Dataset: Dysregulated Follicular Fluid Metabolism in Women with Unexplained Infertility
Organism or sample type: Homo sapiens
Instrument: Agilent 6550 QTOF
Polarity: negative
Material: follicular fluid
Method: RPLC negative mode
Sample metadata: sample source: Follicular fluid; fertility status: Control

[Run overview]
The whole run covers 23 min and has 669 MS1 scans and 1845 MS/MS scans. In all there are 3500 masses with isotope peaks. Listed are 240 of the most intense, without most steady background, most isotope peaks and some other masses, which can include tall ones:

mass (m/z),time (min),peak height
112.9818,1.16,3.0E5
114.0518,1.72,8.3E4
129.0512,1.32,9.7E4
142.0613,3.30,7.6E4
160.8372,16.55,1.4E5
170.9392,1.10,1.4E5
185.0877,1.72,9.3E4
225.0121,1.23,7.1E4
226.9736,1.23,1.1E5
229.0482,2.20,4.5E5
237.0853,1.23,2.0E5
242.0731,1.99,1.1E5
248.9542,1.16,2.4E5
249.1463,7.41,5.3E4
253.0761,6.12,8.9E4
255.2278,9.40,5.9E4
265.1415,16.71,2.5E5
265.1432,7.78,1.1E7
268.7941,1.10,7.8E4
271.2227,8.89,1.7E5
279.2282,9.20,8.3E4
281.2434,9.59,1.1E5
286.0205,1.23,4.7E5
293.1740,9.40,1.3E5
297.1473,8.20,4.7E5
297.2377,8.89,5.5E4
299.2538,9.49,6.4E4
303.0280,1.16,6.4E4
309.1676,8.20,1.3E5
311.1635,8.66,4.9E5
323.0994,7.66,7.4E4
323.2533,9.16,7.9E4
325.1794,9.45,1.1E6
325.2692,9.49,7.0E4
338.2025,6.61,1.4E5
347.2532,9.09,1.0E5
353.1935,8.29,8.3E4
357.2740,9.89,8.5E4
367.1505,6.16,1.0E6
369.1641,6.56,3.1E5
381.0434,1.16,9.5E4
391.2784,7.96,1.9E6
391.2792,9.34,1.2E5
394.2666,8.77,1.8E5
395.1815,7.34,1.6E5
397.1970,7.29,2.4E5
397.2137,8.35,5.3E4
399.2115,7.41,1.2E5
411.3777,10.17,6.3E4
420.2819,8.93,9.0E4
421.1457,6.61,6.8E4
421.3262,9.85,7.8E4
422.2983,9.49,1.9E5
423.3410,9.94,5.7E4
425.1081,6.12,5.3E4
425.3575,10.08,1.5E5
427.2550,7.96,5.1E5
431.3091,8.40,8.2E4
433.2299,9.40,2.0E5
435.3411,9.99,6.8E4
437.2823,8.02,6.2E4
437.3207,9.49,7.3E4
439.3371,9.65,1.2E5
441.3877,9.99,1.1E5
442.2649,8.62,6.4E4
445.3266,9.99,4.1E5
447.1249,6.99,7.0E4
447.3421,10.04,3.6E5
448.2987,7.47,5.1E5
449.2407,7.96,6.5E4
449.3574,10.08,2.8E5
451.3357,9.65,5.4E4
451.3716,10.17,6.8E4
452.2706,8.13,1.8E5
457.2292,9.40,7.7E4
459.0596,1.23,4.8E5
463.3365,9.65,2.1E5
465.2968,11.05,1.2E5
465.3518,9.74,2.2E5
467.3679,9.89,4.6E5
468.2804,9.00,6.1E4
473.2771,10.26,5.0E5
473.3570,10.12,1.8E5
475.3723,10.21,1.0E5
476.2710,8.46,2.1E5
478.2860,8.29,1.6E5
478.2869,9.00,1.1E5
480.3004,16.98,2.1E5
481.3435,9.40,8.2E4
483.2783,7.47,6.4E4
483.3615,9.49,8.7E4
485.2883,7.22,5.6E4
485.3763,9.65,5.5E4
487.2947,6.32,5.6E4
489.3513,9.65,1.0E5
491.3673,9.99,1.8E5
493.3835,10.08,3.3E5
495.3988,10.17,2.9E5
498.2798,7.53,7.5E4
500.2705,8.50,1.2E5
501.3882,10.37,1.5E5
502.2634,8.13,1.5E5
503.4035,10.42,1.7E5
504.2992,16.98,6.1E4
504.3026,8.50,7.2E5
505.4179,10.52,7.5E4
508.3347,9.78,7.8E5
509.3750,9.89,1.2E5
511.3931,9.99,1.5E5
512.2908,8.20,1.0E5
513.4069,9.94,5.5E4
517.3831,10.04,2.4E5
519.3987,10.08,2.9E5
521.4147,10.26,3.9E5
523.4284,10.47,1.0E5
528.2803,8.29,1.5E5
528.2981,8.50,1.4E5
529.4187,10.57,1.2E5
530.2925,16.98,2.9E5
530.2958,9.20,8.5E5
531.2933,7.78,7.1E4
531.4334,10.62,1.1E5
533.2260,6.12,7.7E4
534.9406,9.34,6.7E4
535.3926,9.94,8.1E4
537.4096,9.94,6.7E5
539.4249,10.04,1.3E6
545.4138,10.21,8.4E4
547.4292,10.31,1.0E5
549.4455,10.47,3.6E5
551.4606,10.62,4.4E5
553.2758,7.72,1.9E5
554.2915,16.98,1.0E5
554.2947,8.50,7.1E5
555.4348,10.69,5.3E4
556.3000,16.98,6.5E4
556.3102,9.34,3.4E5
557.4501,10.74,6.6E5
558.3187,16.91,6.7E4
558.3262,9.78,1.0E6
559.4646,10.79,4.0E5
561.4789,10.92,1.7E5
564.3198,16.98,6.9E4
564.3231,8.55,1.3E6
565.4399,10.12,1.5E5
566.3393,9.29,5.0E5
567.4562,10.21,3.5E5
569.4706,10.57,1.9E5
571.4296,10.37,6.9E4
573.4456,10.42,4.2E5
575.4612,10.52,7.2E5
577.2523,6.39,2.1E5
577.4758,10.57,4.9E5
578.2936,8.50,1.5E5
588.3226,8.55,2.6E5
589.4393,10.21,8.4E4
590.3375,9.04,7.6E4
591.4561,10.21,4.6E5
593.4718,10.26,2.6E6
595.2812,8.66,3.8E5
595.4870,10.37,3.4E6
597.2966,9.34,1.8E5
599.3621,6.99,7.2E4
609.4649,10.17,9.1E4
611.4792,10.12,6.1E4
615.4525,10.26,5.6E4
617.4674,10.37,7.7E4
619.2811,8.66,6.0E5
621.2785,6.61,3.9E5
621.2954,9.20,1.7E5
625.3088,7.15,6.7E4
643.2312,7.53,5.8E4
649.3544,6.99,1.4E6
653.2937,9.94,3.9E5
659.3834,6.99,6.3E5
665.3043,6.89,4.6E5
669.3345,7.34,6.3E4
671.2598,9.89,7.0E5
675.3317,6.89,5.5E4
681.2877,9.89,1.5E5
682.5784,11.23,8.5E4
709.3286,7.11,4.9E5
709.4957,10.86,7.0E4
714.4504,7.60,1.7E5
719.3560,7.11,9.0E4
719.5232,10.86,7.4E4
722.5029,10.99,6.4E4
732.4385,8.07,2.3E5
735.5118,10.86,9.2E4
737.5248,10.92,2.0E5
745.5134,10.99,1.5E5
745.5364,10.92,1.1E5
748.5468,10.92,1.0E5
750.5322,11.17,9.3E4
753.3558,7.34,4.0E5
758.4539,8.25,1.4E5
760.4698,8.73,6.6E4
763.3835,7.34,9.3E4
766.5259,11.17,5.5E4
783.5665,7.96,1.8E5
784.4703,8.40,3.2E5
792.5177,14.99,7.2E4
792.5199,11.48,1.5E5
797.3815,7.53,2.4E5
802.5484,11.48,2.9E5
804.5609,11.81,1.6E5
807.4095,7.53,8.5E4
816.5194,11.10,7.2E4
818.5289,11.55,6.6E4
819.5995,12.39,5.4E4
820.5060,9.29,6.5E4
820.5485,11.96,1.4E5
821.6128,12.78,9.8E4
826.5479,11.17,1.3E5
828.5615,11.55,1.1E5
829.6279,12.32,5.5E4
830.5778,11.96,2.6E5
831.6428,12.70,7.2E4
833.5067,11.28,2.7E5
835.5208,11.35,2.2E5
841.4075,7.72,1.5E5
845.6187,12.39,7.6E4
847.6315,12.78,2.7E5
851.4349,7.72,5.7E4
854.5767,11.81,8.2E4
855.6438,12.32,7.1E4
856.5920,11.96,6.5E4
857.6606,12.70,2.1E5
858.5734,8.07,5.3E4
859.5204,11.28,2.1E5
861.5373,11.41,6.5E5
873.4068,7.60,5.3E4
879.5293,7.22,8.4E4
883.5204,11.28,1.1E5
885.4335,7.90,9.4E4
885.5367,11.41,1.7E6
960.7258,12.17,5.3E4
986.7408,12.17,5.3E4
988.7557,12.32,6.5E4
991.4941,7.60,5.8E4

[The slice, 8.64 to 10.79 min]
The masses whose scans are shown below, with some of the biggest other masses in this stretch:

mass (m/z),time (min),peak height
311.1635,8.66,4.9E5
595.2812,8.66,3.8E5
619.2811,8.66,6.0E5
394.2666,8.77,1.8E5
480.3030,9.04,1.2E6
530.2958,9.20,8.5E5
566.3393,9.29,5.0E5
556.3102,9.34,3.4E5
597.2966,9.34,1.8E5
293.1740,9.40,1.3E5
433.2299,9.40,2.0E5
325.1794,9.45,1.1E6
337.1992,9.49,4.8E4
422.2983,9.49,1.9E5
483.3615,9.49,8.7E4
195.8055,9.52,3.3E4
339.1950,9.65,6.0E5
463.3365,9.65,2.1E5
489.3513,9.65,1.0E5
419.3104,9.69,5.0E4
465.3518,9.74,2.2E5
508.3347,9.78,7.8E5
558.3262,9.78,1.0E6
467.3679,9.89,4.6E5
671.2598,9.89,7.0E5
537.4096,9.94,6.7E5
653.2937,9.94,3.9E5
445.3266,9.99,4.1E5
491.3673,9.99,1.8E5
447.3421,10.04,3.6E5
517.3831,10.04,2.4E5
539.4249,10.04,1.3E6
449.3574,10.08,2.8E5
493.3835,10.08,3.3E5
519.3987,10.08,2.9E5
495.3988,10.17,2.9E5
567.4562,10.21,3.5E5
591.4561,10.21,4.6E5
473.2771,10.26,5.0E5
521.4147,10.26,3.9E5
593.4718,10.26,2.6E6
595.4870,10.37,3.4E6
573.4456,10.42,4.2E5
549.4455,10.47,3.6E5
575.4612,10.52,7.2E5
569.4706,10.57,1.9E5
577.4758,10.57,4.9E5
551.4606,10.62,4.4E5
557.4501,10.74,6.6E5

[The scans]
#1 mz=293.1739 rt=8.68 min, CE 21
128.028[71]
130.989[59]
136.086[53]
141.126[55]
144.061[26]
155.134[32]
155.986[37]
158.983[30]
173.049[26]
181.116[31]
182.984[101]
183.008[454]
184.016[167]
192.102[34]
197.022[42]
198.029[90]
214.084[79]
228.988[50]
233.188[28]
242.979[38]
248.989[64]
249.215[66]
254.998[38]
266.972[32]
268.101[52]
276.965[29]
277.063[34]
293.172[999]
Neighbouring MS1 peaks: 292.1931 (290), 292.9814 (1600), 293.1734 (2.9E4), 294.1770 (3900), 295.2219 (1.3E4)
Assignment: Ion formula probably C17H25O4-.

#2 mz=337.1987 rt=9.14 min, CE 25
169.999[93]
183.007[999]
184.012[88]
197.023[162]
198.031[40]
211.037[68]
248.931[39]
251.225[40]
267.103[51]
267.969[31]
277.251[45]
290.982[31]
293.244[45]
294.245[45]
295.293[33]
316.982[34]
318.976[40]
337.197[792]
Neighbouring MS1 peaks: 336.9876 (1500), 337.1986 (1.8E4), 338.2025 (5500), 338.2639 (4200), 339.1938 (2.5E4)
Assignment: Tentative formulas, best first: C19H29O5-, score 0.14.

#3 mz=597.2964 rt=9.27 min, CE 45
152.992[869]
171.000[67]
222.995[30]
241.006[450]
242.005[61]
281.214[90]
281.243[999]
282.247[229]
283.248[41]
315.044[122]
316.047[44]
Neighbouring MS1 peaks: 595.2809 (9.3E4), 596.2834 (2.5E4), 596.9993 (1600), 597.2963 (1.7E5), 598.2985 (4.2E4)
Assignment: Ion formula probably C27H50O12P-. A better scan would help confirm this. Some main peaks are unassigned, so the spectrum may be mixed.

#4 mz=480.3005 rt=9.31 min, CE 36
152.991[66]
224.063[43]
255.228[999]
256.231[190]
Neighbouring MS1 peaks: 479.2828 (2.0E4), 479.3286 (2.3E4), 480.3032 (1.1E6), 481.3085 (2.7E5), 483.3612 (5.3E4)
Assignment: Ion formula probably C23H45NO7P-. The selected precursor is its M+2 isotope peak.

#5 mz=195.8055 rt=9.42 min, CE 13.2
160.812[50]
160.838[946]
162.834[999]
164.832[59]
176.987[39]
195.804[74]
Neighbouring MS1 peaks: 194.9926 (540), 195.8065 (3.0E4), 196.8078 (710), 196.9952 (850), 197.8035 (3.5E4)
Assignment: Likely inorganic or metal-containing ion.

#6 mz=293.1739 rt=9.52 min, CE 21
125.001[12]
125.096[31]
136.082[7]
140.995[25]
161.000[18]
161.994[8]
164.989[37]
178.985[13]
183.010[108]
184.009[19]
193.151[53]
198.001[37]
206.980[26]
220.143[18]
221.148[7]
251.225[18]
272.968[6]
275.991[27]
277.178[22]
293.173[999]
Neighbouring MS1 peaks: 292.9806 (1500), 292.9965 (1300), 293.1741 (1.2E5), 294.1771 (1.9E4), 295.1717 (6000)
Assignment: Ion formula probably C17H25O4-.

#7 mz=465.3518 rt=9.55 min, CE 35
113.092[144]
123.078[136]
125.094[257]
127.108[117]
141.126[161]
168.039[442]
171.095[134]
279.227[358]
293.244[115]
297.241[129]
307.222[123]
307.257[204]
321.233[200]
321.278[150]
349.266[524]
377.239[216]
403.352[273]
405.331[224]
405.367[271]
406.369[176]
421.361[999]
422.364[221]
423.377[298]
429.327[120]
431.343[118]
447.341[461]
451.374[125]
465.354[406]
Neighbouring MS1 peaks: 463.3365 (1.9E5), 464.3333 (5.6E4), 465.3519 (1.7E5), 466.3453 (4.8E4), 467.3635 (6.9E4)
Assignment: Neutral losses: H2O to 447.341, CO2 to 421.361, C2H4O2 to 405.331. Tentative formulas, best first: C23H49N2O7-, score 0.38.

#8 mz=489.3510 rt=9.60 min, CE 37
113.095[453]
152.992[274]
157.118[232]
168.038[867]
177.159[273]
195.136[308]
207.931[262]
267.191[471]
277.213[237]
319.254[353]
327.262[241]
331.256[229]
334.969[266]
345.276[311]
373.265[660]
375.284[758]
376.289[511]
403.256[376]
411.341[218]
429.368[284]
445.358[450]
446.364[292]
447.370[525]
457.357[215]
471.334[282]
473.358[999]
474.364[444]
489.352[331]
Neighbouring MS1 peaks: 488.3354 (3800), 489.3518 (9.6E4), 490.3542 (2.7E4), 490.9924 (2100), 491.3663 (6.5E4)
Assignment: Ion formula probably C28H50NaO5-. Another ion of the same compound would help confirm this. Some main peaks are unassigned, so the spectrum may be mixed.

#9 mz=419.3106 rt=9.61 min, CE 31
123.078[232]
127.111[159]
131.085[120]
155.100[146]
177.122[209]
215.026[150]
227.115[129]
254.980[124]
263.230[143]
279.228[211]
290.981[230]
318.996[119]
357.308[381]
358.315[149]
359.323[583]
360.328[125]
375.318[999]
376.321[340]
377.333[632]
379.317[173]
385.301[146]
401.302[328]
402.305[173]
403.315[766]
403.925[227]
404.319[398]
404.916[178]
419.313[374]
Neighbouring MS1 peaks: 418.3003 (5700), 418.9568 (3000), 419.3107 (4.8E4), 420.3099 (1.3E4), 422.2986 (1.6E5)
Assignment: Not annotated.

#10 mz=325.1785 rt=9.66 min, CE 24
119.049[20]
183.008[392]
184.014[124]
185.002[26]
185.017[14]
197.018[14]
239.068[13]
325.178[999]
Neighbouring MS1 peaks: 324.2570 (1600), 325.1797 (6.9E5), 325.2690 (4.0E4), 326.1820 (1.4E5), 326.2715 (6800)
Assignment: Reads as iron adduct ion (FeC12H33N2O4-).

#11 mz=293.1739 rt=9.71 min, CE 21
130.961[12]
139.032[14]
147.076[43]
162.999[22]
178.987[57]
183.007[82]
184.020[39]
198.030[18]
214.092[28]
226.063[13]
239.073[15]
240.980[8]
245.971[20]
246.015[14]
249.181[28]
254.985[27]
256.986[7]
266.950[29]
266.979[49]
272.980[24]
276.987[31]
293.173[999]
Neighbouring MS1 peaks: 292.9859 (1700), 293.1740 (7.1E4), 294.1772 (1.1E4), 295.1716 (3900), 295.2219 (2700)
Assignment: Ion formula probably C17H25O4-.

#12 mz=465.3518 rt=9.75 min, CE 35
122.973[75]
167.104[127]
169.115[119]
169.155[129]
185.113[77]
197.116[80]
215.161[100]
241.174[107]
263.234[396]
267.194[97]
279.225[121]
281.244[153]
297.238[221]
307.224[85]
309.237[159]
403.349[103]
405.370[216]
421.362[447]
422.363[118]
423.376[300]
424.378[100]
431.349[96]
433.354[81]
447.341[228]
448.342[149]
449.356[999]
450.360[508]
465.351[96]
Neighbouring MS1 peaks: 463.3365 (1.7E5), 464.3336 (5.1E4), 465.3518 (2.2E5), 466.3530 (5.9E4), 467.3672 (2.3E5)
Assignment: Neutral losses: H2O to 447.341, CO2 to 421.362.

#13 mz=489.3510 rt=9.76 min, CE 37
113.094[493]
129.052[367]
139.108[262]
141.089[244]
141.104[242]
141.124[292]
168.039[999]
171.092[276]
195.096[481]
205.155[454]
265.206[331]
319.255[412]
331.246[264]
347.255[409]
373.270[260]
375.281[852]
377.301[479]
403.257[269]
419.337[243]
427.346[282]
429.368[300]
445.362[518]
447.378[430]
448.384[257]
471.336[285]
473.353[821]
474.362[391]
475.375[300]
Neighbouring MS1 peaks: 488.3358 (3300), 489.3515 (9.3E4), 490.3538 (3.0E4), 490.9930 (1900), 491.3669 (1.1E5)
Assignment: Ion formula probably C28H50NaO5-. Another ion of the same compound would help confirm this. Some main peaks are unassigned, so the spectrum may be mixed.

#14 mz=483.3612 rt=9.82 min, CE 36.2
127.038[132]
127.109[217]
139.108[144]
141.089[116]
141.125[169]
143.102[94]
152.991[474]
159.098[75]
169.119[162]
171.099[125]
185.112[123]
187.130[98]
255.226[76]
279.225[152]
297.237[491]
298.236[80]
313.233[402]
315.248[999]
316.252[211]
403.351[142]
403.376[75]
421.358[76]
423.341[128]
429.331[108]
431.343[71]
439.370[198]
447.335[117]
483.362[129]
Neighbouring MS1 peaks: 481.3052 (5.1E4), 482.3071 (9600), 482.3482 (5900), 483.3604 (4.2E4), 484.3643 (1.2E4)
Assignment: Neutral losses: CO2 to 439.370, 3 H2O to 429.331, C2H4O2 to 423.341.

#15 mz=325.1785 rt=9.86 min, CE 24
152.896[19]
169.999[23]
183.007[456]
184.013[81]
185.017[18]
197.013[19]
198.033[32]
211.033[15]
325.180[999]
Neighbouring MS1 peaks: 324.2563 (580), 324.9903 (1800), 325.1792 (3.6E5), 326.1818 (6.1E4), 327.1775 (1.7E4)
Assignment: Reads as iron adduct ion (FeC12H33N2O4-).

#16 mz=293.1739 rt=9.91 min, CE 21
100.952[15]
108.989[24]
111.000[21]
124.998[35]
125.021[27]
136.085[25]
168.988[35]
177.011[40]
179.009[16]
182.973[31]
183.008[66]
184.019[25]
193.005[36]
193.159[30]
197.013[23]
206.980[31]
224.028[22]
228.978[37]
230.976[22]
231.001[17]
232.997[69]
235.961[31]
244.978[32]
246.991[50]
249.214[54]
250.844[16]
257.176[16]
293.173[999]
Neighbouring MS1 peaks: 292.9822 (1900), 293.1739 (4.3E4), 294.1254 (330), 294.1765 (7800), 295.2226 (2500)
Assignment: Ion formula probably C17H25O4-.

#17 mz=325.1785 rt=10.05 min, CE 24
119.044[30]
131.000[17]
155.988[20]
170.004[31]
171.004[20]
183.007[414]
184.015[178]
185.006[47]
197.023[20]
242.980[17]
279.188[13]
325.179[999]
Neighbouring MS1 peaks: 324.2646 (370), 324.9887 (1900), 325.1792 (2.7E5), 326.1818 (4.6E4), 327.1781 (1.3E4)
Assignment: Reads as iron adduct ion (FeC12H33N2O4-).

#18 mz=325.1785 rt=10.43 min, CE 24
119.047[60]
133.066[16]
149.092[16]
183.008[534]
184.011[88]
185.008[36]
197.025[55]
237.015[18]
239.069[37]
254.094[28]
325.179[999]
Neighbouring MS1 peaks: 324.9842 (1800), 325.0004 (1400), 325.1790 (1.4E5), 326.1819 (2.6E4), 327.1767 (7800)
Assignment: Tentative formulas, best first: C21H25O3-, score 0.76. The first would be C21H26O3 as [M-H]-.

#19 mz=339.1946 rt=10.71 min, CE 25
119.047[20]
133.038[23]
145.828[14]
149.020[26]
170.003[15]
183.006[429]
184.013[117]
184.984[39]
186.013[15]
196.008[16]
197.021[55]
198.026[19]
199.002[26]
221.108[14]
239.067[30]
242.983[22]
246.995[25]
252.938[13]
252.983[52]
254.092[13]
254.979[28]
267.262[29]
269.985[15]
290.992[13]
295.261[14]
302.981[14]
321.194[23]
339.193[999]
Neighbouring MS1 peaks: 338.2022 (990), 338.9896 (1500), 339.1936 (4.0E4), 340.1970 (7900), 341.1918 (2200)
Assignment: Ion formula probably C22H27O3-.

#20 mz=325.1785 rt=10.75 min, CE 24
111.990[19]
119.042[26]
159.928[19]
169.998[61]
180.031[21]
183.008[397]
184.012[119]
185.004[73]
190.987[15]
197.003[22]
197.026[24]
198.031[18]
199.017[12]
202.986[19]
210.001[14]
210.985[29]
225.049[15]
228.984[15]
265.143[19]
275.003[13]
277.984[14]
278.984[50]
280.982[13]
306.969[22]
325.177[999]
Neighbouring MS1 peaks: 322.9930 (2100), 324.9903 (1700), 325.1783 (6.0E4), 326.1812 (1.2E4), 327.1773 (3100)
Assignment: Ion formula probably C21H25O3-.

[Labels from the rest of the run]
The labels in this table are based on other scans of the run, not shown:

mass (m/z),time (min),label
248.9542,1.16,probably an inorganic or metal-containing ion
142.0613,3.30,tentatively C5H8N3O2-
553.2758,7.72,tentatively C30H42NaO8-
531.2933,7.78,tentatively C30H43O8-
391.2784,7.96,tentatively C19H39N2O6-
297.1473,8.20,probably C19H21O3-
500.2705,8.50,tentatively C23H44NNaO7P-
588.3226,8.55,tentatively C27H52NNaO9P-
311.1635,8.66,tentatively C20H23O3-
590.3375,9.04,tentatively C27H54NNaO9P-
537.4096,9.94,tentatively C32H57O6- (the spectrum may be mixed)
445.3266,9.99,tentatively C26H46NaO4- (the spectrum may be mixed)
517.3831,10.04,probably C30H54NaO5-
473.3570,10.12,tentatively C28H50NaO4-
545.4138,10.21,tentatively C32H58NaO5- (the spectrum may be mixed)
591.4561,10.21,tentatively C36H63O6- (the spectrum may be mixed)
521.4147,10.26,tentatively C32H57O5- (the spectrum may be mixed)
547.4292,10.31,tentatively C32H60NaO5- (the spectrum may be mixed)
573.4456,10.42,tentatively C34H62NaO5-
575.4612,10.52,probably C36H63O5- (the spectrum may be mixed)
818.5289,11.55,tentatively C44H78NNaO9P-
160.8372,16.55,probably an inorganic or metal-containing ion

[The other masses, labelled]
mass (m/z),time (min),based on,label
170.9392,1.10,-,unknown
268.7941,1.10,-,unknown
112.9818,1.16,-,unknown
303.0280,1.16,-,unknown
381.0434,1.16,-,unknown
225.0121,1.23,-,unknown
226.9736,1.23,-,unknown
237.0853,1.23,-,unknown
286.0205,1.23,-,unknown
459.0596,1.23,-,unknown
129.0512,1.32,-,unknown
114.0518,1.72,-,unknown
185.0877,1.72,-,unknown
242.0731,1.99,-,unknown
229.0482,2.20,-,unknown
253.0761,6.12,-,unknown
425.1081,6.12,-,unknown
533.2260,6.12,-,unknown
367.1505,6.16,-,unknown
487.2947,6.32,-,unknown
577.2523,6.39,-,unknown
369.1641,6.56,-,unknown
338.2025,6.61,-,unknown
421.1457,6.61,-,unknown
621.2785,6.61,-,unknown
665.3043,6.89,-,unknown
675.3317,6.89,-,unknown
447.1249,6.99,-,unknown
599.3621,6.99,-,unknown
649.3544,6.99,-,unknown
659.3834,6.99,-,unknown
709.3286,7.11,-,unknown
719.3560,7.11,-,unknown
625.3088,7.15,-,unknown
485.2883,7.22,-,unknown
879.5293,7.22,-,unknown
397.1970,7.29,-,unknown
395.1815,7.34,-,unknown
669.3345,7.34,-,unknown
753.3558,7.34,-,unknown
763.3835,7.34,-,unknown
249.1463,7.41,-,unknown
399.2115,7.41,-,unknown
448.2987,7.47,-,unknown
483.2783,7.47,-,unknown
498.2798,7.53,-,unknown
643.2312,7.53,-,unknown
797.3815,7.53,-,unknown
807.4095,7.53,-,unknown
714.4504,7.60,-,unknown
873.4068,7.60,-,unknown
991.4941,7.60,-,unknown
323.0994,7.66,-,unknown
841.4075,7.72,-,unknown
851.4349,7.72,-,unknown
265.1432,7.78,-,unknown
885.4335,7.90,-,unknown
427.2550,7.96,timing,probably [M+Cl]- of the molecule that gives 391.2784 (tentatively C19H40N2O6)
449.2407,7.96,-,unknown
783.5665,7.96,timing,probably [2M-H]- of the molecule that gives 391.2784 (tentatively C19H40N2O6)
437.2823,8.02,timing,probably [M+HCOO]- of the molecule that gives 391.2784 (tentatively C19H40N2O6)
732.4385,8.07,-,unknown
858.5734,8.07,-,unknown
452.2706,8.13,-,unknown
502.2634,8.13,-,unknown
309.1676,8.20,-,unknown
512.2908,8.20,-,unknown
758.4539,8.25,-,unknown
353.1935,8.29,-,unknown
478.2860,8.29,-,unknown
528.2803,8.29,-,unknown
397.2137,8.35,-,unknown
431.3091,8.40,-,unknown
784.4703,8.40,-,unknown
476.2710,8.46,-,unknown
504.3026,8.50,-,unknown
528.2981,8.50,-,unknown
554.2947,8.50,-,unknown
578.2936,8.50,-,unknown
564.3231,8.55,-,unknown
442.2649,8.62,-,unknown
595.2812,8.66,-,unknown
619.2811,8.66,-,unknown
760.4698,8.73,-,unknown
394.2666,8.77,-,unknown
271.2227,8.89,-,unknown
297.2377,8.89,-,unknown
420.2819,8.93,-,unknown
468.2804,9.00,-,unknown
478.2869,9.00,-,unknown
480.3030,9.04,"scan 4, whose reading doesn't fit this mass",unknown
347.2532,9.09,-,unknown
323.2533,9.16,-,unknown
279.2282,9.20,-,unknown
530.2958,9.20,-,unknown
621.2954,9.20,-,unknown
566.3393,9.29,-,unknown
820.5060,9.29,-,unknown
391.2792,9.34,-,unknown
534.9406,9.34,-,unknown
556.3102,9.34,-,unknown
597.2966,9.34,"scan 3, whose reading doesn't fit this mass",unknown
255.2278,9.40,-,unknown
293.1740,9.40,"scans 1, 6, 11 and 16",tentatively C17H25O4-
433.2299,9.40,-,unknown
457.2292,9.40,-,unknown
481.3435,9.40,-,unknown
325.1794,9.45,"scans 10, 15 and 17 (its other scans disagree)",probably an iron adduct ion
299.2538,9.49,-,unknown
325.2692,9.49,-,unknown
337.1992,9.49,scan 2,unknown
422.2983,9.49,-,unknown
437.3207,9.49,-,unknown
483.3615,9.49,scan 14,unknown
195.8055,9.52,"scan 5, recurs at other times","probably an inorganic or metal-containing ion (perhaps background, or a peak's tail)"
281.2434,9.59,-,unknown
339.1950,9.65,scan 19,tentatively C22H27O3-
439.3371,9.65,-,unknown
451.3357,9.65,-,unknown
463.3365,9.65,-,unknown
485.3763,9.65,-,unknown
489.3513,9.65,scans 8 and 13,tentatively C28H50NaO5- (the spectrum may be mixed)
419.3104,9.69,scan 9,unknown
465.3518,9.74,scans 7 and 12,unknown
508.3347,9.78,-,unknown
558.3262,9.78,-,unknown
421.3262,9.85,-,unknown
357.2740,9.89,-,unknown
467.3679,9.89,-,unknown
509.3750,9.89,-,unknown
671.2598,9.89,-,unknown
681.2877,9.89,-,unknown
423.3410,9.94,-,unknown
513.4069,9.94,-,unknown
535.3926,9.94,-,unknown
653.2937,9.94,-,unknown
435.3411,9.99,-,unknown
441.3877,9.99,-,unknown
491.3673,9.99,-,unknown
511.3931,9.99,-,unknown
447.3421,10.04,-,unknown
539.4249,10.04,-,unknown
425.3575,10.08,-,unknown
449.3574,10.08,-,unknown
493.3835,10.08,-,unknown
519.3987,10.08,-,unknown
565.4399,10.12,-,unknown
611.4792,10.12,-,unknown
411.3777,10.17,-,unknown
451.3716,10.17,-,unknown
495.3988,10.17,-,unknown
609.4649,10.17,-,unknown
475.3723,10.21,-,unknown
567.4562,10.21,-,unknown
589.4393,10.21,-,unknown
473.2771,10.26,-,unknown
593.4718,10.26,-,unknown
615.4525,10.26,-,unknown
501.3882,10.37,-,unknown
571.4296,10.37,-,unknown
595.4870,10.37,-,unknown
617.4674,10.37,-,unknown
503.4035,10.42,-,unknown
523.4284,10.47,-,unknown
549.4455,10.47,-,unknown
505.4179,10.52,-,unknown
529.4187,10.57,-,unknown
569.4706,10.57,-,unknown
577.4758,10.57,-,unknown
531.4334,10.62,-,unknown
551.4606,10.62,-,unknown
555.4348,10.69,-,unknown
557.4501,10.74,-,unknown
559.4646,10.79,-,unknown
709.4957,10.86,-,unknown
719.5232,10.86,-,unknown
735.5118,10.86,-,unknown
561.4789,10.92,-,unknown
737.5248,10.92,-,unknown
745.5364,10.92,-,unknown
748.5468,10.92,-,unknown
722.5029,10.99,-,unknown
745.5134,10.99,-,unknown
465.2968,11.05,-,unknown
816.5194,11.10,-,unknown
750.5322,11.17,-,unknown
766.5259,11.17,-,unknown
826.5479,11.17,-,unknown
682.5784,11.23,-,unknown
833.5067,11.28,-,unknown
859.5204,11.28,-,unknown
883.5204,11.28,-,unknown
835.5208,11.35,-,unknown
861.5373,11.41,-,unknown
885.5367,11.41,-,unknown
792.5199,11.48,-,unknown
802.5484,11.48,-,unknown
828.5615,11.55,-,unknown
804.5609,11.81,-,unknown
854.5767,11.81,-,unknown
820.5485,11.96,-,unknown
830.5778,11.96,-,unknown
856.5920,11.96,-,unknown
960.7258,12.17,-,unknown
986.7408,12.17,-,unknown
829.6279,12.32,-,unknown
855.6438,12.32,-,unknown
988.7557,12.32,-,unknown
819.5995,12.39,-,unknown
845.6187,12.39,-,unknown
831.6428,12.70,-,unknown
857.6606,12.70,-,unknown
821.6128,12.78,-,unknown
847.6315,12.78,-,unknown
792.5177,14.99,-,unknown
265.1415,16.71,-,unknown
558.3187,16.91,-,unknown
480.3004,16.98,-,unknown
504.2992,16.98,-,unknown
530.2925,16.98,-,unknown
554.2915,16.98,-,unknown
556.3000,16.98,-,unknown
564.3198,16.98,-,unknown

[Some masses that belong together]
- At 7.96 min, 4 masses probably come from one molecule, C19H40N2O6: 391.2784 [M-H]-, 437.2823 [M+HCOO]-, 427.2550 [M+Cl]- and 783.5665 [2M-H]-.